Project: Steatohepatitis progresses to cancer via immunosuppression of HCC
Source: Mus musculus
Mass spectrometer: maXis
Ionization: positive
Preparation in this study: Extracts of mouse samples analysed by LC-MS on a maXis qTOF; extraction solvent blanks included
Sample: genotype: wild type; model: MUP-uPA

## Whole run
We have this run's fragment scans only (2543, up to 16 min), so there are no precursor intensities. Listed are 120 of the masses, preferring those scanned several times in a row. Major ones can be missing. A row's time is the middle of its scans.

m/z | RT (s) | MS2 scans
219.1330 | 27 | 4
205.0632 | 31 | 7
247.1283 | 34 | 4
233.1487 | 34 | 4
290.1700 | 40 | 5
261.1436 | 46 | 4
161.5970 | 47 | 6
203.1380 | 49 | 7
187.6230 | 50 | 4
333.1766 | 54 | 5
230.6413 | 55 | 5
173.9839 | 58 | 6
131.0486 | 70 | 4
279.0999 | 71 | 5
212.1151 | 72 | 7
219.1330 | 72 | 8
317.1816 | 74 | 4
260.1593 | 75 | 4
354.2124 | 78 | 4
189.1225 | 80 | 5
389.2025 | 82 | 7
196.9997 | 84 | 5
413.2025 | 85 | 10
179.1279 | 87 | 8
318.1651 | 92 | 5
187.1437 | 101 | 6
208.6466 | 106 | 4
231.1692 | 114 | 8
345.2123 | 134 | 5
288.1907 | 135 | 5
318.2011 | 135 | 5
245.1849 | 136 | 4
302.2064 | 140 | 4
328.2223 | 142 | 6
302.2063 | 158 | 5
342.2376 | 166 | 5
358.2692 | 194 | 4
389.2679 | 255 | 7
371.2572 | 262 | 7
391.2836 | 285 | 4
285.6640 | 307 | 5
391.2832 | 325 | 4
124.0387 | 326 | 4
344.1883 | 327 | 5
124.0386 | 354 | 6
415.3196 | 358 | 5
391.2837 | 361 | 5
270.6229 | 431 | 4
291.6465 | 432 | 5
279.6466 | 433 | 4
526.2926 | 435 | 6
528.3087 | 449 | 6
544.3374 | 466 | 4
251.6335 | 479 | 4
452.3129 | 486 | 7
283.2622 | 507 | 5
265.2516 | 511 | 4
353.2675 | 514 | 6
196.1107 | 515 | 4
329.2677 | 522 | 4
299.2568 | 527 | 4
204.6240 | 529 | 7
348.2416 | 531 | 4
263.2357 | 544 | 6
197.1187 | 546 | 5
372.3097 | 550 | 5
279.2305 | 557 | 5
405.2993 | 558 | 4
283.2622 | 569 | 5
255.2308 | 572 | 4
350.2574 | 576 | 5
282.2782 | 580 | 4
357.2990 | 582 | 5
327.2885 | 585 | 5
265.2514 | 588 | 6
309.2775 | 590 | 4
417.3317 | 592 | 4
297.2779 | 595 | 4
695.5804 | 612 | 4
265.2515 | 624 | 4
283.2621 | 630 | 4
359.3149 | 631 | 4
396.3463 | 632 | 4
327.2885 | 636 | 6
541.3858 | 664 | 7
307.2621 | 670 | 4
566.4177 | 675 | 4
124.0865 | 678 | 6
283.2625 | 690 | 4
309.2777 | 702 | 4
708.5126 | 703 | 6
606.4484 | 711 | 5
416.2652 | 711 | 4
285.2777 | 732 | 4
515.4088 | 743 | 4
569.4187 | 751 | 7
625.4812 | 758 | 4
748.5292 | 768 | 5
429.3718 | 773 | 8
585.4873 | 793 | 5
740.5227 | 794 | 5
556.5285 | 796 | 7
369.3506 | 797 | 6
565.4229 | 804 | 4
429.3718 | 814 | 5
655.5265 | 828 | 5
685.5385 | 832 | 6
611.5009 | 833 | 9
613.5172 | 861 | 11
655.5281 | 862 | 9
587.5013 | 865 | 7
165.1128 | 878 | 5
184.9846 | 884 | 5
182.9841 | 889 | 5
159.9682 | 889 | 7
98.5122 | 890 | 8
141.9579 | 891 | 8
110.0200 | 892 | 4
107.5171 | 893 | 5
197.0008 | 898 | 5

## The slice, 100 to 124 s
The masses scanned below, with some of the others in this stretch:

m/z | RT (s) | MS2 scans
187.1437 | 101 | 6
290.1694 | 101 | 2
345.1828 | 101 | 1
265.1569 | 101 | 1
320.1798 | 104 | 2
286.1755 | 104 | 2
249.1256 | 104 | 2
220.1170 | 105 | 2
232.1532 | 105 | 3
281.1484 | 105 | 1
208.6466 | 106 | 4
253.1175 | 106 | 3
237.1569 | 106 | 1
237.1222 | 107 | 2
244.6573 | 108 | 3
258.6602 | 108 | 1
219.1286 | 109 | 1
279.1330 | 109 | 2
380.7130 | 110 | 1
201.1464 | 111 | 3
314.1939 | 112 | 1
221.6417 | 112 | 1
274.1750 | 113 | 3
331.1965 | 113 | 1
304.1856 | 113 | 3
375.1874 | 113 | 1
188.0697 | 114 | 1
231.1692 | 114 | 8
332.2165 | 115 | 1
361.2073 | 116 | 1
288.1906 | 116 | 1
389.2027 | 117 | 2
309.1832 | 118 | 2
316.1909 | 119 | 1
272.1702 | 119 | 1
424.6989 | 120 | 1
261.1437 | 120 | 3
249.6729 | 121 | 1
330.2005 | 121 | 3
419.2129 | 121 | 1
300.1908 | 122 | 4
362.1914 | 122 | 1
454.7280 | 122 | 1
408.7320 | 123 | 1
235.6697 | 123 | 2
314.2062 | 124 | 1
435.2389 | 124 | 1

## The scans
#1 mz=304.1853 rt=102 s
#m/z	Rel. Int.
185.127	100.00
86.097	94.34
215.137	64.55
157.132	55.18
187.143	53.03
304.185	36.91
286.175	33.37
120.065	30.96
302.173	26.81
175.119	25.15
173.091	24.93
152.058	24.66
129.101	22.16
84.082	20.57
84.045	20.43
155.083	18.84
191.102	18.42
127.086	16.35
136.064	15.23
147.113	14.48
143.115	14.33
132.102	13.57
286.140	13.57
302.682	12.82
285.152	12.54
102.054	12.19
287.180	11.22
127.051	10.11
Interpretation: C13H26N3O5+; most likely C13H25N3O5 as [M+H]+. No structure assigned.
Fragment ions:
  m/z 84.045 C4H6NO+
  m/z 86.097 C5H12N+
  m/z 102.054 C4H8NO2+
  m/z 120.065 C4H10NO3+
  m/z 127.051 C5H7N2O2+
  m/z 127.086 C6H11N2O+
  m/z 129.101 C6H13N2O+
  m/z 132.102 C6H14NO2+
  m/z 147.113 C6H15N2O2+
  m/z 157.132 C8H17N2O+
  m/z 173.091 C7H13N2O3+
  m/z 185.127 C9H17N2O2+
  m/z 187.143 C9H19N2O2+
  m/z 191.102 C7H15N2O4+
  m/z 215.137 C10H19N2O3+ loss of C3H7NO2
  m/z 286.175 C13H24N3O4+ loss of H2O
  m/z 304.185 precursor

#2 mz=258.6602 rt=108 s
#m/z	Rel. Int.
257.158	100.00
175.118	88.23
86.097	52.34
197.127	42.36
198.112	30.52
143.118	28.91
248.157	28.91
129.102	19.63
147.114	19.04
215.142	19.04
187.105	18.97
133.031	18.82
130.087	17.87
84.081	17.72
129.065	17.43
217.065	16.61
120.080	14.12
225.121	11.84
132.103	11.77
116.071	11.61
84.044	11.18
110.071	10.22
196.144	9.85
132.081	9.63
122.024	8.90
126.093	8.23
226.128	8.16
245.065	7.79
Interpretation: No confident formula. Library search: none.

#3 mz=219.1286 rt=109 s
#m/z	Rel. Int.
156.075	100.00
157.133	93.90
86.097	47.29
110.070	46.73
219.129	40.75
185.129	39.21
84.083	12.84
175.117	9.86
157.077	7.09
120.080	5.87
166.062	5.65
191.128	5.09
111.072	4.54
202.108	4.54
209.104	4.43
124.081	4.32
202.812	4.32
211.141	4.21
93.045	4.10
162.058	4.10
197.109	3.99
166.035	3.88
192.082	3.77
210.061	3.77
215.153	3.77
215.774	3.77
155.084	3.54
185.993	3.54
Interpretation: Small ions: 86.097 C5H12N+. Often a marker: 86.097 (leucine or isoleucine immonium); isomers are possible. No confident formula. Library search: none.

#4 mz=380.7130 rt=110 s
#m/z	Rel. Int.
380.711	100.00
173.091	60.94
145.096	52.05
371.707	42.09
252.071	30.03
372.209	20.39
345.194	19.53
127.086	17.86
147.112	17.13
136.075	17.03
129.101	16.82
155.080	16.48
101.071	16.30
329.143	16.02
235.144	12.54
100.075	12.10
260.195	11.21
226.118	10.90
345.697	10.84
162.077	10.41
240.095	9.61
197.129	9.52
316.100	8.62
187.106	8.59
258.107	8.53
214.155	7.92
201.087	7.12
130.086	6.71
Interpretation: Small ions: 101.071 C4H9N2O+. No confident formula. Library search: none.

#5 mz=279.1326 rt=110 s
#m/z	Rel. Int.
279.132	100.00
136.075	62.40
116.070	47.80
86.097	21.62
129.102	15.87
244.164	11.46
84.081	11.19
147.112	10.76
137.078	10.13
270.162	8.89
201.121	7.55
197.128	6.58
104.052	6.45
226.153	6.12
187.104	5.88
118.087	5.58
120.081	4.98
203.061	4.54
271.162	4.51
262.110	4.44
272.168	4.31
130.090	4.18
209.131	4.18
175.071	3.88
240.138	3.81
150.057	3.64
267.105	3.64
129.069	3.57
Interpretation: Tentatively tyrosyl-proline, NC(Cc1ccc(O)cc1)C(=O)N1CCCC1C(=O)O or a related isomer (C14H18N2O4, [M+H]+).
Fragment ions:
  m/z 84.081 C5H10N+
  m/z 86.097 C5H12N+
  m/z 116.070 C5H10NO2+
  m/z 118.087 C5H12NO2+
  m/z 120.081 C8H10N+
  m/z 129.069 C10H9+
  m/z 129.102 C6H13N2O+
  m/z 136.075 C8H10NO+
  m/z 147.112 C6H15N2O2+
  m/z 175.071 C6H11N2O4+
  m/z 197.128 C10H17N2O2+ loss of C4H2O2
  m/z 279.132 precursor
Candidates for C14H18N2O4 [M+H]+, with the chance of each:
  tyrosyl-proline, NC(Cc1ccc(O)cc1)C(=O)N1CCCC1C(=O)O, p=0.44
  something else, p=0.56

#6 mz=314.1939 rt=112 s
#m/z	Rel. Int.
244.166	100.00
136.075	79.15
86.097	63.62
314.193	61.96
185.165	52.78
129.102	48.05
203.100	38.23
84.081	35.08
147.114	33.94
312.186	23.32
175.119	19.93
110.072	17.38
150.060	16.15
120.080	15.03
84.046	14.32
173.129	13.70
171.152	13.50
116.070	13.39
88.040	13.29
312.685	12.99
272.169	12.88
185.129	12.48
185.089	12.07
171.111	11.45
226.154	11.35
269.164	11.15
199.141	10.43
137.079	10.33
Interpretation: Small ions: 116.070 C5H10NO2+, 88.040 C3H6NO2+, 86.097 C5H12N+, 84.081 C5H10N+. Often a marker: 86.097 (leucine or isoleucine immonium), 84.081 (lysine or pipecolate immonium); isomers are possible. No confident formula. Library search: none.

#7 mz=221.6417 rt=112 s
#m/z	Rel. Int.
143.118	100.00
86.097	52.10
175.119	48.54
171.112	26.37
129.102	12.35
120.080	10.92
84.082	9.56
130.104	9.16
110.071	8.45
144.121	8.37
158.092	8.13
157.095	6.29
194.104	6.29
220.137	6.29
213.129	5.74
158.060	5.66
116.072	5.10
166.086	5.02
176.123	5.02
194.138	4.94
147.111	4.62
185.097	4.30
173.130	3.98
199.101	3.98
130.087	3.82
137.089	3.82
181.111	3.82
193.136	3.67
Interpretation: No confident formula. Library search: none.

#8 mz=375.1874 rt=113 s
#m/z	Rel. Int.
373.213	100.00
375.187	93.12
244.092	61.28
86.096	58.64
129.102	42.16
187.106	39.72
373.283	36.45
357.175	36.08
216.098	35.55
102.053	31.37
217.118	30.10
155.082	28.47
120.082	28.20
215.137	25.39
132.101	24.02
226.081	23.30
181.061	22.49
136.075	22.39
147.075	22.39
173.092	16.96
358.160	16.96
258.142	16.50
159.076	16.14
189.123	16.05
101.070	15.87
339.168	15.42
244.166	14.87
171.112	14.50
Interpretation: C15H27N4O7+; most likely C15H26N4O7 as [M+H]+. No structure assigned. A better scan would help confirm this.
Fragment ions:
  m/z 86.096 C5H12N+
  m/z 101.070 C4H9N2O+
  m/z 129.102 C6H13N2O+
  m/z 132.101 C6H14NO2+
  m/z 136.075 C8H10NO+
  m/z 147.075 C5H11N2O3+
  m/z 155.082 C7H11N2O2+
  m/z 159.076 C6H11N2O3+
  m/z 171.112 C8H15N2O2+
  m/z 173.092 C7H13N2O3+
  m/z 181.061 C8H9N2O3+
  m/z 187.106 C8H15N2O3+
  m/z 189.123 C8H17N2O3+
  m/z 215.137 C10H19N2O3+
  m/z 217.118 C9H17N2O4+
  m/z 226.081 C9H12N3O4+
  m/z 244.092 C9H14N3O5+
  m/z 258.142 C11H20N3O4+
  m/z 339.168 C15H23N4O5+ loss of 2 H2O
  m/z 357.175 C15H25N4O6+ loss of H2O
  m/z 358.160 C15H24N3O7+ loss of NH3
  m/z 375.187 precursor

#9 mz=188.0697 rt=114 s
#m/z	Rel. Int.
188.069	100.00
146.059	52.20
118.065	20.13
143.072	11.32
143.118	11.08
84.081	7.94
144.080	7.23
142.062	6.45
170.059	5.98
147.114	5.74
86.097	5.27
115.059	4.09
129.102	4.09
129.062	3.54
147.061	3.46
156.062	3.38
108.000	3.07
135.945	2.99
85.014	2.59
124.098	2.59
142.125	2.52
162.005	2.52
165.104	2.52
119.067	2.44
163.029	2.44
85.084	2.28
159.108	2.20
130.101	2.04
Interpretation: The ion is C11H10NO2+.
Fragment ions:
  m/z 118.065 C8H8N+ loss of C3H2O2
  m/z 144.080 C10H10N+ loss of CO2
  m/z 146.059 C9H8NO+ loss of C2H2O
  m/z 170.059 C11H8NO+ loss of H2O
  m/z 188.069 precursor

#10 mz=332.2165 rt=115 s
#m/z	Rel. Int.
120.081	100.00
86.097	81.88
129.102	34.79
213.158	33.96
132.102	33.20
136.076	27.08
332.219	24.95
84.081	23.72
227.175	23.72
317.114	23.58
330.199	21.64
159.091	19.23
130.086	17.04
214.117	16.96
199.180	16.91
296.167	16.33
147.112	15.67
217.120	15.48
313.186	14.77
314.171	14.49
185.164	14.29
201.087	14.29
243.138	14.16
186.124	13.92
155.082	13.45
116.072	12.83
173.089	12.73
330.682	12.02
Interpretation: C15H30N3O5+; most likely C15H29N3O5 as [M+H]+. No structure assigned. Likely class: Polypeptides. A better scan would help confirm this.
Fragment ions:
  m/z 84.081 C5H10N+
  m/z 86.097 C5H12N+
  m/z 120.081 C8H10N+
  m/z 129.102 C6H13N2O+
  m/z 130.086 C6H12NO2+
  m/z 132.102 C6H14NO2+
  m/z 136.076 C8H10NO+
  m/z 147.112 C6H15N2O2+
  m/z 155.082 C7H11N2O2+
  m/z 159.091 C10H11N2+
  m/z 185.164 C10H21N2O+
  m/z 186.124 C8H16N3O2+
  m/z 199.180 C11H23N2O+
  m/z 201.087 C8H13N2O4+
  m/z 213.158 C11H21N2O2+
  m/z 214.117 C9H16N3O3+
  m/z 227.175 C12H23N2O2+
  m/z 332.219 precursor
Candidates for C15H29N3O5 [M+H]+, with the chance of each:
  Ile-Val-Thr, CCC(C)C(N)C(=O)NC(C(=O)NC(C(=O)O)C(C)O)C(C)C, p=0.24
  Leu-Val-Thr, CC(C)CC(N)C(=O)NC(C(=O)NC(C(=O)O)C(C)O)C(C)C, p=0.19
  something else, p=0.57

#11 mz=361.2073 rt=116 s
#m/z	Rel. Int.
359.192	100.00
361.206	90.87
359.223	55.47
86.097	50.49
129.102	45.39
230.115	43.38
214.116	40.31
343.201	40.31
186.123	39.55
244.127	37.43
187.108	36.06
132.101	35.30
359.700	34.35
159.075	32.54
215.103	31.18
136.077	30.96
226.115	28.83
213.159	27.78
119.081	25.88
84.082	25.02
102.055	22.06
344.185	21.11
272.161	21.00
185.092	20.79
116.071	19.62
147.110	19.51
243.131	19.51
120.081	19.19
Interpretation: Best ion formula, uncertain: C15H29N4O6+.
Fragment ions:
  m/z 86.097 C5H12N+
  m/z 102.055 C4H8NO2+
  m/z 116.071 C5H10NO2+
  m/z 119.081 C4H11N2O2+
  m/z 120.081 C8H10N+
  m/z 129.102 C6H13N2O+
  m/z 132.101 C6H14NO2+
  m/z 159.075 C6H11N2O3+
  m/z 185.092 C8H13N2O3+
  m/z 186.123 C8H16N3O2+
  m/z 187.108 C8H15N2O3+
  m/z 213.159 C11H21N2O2+
  m/z 214.116 C9H16N3O3+
  m/z 215.103 C9H15N2O4+
  m/z 243.131 C11H19N2O4+
  m/z 244.127 C10H18N3O4+
  m/z 361.206 precursor

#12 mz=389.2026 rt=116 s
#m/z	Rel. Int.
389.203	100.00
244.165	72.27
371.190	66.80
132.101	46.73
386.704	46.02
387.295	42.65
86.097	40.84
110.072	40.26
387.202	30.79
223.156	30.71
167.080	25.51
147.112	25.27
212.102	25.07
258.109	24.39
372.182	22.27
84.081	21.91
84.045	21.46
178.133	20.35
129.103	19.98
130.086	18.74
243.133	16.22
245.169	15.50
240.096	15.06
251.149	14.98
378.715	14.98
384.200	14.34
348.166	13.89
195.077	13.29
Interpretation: C16H29N4O7+; most likely C16H28N4O7 as [M+H]+. No structure assigned.
Fragment ions:
  m/z 84.045 C4H6NO+
  m/z 84.081 C5H10N+
  m/z 86.097 C5H12N+
  m/z 129.103 C6H13N2O+
  m/z 130.086 C6H12NO2+
  m/z 132.101 C6H14NO2+
  m/z 147.112 C6H15N2O2+
  m/z 167.080 C8H11N2O2+
  m/z 178.133 C10H16N3+
  m/z 195.077 C9H11N2O3+
  m/z 212.102 C9H14N3O3+
  m/z 240.096 C10H14N3O4+
  m/z 243.133 C11H19N2O4+
  m/z 244.165 C11H22N3O3+
  m/z 371.190 C16H27N4O6+ loss of H2O
  m/z 389.203 precursor

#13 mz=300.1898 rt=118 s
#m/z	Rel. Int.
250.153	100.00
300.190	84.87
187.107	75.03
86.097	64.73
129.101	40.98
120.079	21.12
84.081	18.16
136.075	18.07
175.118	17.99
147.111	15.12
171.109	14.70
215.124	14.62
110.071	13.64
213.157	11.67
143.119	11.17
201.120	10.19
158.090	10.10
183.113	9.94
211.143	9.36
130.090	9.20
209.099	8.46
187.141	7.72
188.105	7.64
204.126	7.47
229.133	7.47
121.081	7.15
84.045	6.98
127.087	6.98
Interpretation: C14H26N3O4+; most likely C14H25N3O4 as [M+H]+. No structure assigned. A better scan would help confirm this.
Fragment ions:
  m/z 84.045 C4H6NO+
  m/z 84.081 C5H10N+
  m/z 86.097 C5H12N+
  m/z 110.071 C5H8N3+
  m/z 120.079 C8H10N+
  m/z 127.087 C6H11N2O+
  m/z 129.101 C6H13N2O+
  m/z 136.075 C8H10NO+
  m/z 147.111 C6H15N2O2+
  m/z 158.090 C6H12N3O2+
  m/z 183.113 C9H15N2O2+
  m/z 187.107 C8H15N2O3+
  m/z 188.105 C12H14NO+
  m/z 211.143 C11H19N2O2+ loss of C3H7NO2
  m/z 213.157 C11H21N2O2+ loss of C3H5NO2
  m/z 229.133 C14H17N2O+
  m/z 250.153 C13H20N3O2+
  m/z 300.190 precursor
Candidates for C14H25N3O4 [M+H]+, with the chance of each:
  Ala-Pro-Ile, CCC(C)C(NC(=O)C1CCCN1C(=O)C(C)N)C(=O)O, p=0.22
  Ala-Pro-Leu, CC(C)CC(NC(=O)C1CCCN1C(=O)C(C)N)C(=O)O, p=0.10
  something else, p=0.68

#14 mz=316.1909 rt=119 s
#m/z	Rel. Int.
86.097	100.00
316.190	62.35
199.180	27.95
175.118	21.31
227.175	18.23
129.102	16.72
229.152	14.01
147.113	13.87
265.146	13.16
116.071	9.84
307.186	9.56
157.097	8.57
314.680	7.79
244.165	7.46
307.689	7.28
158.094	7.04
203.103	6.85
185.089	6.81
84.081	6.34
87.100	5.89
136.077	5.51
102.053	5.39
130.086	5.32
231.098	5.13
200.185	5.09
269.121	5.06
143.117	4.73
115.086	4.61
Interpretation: Best ion formula, uncertain: C19H26NO3+. The call may need more than this one scan.
Fragment ions:
  m/z 84.081 C5H10N+
  m/z 86.097 C5H12N+
  m/z 102.053 C4H8NO2+
  m/z 116.071 C5H10NO2+
  m/z 130.086 C6H12NO2+
  m/z 316.190 precursor
Candidates for C19H25NO3 [M+H]+, with the chance of each:
  O=C(C=CC=CCCCCc1ccc(O)c(O)c1)N1CCCC1 (in silico), p=0.10
  something else, p=0.90

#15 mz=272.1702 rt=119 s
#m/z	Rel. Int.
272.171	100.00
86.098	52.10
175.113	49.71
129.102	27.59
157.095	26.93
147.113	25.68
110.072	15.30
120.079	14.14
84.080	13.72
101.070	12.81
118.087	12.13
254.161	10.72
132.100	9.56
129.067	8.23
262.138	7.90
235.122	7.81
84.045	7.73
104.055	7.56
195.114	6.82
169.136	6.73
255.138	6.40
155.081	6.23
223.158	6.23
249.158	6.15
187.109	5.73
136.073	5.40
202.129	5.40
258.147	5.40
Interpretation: Neutral losses: H2O to 254.161. Small ions: 118.087 C5H12NO2+, 101.070 C4H9N2O+, 84.080 C5H10N+, 84.045 C4H6NO+. Often a marker: 84.080 (lysine or pipecolate immonium); isomers are possible. No confident formula. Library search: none.

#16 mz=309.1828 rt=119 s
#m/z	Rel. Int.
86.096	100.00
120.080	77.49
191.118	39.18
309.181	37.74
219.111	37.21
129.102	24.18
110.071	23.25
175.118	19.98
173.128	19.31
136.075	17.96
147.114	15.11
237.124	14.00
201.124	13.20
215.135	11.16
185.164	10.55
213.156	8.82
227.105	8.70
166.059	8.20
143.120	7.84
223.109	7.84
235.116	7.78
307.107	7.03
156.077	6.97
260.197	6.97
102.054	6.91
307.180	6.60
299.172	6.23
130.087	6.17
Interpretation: Small ions: 120.080 C8H10N+, 102.054 C4H8NO2+, 86.096 C5H12N+. Often a marker: 120.080 (phenylalanine immonium), 86.096 (leucine or isoleucine immonium); isomers are possible. No confident formula. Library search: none.

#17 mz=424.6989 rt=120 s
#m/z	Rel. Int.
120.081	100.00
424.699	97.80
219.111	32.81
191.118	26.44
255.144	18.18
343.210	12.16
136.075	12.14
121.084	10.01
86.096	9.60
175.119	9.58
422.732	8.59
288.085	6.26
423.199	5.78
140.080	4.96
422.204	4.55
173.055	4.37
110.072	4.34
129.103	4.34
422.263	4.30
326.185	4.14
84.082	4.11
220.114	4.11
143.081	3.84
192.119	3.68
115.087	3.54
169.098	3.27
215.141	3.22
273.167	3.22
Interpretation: Small ions: 120.081 C8H10N+, 86.096 C5H12N+. Often a marker: 120.081 (phenylalanine immonium); isomers are possible. No confident formula. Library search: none.

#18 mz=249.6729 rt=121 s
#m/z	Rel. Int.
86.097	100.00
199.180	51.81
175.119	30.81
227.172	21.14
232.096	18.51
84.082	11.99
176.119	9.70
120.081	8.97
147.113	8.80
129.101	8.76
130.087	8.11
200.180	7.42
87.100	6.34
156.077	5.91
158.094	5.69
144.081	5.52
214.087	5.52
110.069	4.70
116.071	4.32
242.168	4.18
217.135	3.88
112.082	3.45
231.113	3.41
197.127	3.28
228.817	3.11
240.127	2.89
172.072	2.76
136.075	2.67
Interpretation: No confident formula. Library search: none.

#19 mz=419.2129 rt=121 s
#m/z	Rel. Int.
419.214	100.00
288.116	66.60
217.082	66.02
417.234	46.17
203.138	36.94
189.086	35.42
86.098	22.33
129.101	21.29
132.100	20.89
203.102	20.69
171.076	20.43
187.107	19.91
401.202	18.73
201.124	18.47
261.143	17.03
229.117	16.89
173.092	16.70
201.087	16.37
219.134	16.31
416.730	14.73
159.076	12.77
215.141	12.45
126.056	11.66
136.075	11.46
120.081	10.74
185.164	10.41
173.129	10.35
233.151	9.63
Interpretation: C17H31N4O8+; most likely C17H30N4O8 as [M+H]+. No structure assigned.
Fragment ions:
  m/z 86.098 C5H12N+
  m/z 120.081 C8H10N+
  m/z 126.056 C6H8NO2+
  m/z 129.101 C6H13N2O+
  m/z 136.075 C8H10NO+
  m/z 159.076 C6H11N2O3+
  m/z 171.076 C7H11N2O3+
  m/z 173.092 C7H13N2O3+
  m/z 185.164 C10H21N2O+
  m/z 187.107 C8H15N2O3+
  m/z 189.086 C7H13N2O4+
  m/z 201.087 C8H13N2O4+
  m/z 201.124 C9H17N2O3+
  m/z 203.102 C8H15N2O4+
  m/z 203.138 C9H19N2O3+
  m/z 217.082 C8H13N2O5+
  m/z 219.134 C9H19N2O4+
  m/z 229.117 C10H17N2O4+
  m/z 261.143 C11H21N2O5+
  m/z 288.116 C11H18N3O6+
  m/z 401.202 C17H29N4O7+ loss of H2O
  m/z 419.214 precursor

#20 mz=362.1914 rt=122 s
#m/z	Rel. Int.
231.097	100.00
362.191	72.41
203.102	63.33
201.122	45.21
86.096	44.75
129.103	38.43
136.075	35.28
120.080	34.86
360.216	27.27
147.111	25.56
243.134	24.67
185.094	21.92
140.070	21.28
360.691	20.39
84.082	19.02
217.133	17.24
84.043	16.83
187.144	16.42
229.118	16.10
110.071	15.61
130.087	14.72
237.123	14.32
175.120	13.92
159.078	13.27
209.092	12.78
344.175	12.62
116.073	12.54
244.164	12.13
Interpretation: C15H28N3O7+; most likely C15H27N3O7 as [M+H]+. No structure assigned.
Fragment ions:
  m/z 84.043 C4H6NO+
  m/z 84.082 C5H10N+
  m/z 86.096 C5H12N+
  m/z 110.071 C5H8N3+
  m/z 120.080 C8H10N+
  m/z 129.103 C6H13N2O+
  m/z 130.087 C6H12NO2+
  m/z 136.075 C8H10NO+
  m/z 140.070 C7H10NO2+
  m/z 147.111 C6H15N2O2+
  m/z 187.144 C9H19N2O2+
  m/z 201.122 C9H17N2O3+
  m/z 203.102 C8H15N2O4+
  m/z 217.133 C13H17N2O+
  m/z 229.118 C10H17N2O4+
  m/z 231.097 C9H15N2O5+
  m/z 237.123 C12H17N2O3+
  m/z 243.134 C11H19N2O4+
  m/z 244.164 C11H22N3O3+
  m/z 362.191 precursor

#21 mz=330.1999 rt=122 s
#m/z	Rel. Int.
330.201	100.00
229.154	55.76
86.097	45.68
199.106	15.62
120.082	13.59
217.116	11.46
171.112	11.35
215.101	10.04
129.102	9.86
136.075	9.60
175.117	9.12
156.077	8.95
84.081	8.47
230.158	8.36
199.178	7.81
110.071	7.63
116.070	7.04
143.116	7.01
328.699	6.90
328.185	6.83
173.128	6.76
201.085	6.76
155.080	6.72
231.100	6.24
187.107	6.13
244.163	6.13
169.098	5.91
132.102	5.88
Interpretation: Best ion formula, uncertain: C15H28N3O5+.
Fragment ions:
  m/z 84.081 C5H10N+
  m/z 86.097 C5H12N+
  m/z 110.071 C5H8N3+
  m/z 116.070 C5H10NO2+
  m/z 120.082 C8H10N+
  m/z 129.102 C6H13N2O+
  m/z 132.102 C6H14NO2+
  m/z 136.075 C8H10NO+
  m/z 143.116 C7H15N2O+
  m/z 155.080 C7H11N2O2+
  m/z 156.077 C6H10N3O2+
  m/z 169.098 C8H13N2O2+
  m/z 171.112 C8H15N2O2+
  m/z 173.128 C8H17N2O2+
  m/z 187.107 C8H15N2O3+
  m/z 199.106 C9H15N2O3+
  m/z 199.178 C11H23N2O+
  m/z 201.085 C8H13N2O4+
  m/z 215.101 C9H15N2O4+
  m/z 217.116 C9H17N2O4+
  m/z 229.154 C11H21N2O3+
  m/z 244.163 C11H22N3O3+ loss of C4H6O2
  m/z 330.201 precursor

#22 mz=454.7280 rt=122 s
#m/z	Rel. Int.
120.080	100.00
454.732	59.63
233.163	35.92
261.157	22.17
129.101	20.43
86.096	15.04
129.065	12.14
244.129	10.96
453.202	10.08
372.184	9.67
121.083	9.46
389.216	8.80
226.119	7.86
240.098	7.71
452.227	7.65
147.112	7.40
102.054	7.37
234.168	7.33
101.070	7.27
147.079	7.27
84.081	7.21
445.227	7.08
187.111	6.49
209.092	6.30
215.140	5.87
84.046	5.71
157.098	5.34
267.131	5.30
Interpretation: Small ions: 120.080 C8H10N+, 102.054 C4H8NO2+, 101.070 C4H9N2O+, 86.096 C5H12N+, 84.081 C5H10N+. Often a marker: 120.080 (phenylalanine immonium), 86.096 (leucine or isoleucine immonium); isomers are possible. No confident formula. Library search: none.

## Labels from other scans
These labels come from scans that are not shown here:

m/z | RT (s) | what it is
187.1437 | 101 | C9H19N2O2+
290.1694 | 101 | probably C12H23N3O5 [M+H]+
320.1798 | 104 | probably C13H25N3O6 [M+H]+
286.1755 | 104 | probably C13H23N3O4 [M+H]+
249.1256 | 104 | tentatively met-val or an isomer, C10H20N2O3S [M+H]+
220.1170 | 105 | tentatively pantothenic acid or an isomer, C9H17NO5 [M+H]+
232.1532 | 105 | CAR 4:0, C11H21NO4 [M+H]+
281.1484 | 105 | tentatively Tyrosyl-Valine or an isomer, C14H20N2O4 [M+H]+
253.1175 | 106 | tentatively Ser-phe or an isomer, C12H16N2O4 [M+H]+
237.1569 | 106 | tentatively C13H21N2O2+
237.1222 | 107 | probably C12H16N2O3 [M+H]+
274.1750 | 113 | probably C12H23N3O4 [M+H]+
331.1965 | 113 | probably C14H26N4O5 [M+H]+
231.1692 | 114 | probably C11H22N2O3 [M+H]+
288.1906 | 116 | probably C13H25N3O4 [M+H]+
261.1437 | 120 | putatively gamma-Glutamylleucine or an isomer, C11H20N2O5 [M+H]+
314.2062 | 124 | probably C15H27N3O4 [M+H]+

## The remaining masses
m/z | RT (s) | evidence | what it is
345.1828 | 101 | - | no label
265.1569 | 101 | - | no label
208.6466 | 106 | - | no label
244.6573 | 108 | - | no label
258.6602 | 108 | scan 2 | no label
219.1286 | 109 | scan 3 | no label
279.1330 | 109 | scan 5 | tentatively tyrosyl-proline or an isomer, C14H18N2O4 [M+H]+
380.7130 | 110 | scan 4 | no label
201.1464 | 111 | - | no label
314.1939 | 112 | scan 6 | no label
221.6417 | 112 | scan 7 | no label
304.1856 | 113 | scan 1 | probably C13H25N3O5 [M+H]+
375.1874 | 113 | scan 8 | probably C15H26N4O7 [M+H]+
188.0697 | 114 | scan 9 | C11H10NO2+
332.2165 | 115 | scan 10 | probably C15H29N3O5 [M+H]+
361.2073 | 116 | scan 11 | tentatively C15H29N4O6+
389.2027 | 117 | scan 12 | probably C16H28N4O7 [M+H]+
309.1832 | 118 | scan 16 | no label
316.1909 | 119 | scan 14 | tentatively C19H26NO3+
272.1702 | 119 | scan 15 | no label
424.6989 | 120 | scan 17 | no label
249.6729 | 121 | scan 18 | no label
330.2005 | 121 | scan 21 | tentatively C15H28N3O5+
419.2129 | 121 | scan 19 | probably C17H30N4O8 [M+H]+
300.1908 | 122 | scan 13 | probably C14H25N3O4 [M+H]+
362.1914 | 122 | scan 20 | probably C15H27N3O7 [M+H]+
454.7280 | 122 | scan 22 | no label
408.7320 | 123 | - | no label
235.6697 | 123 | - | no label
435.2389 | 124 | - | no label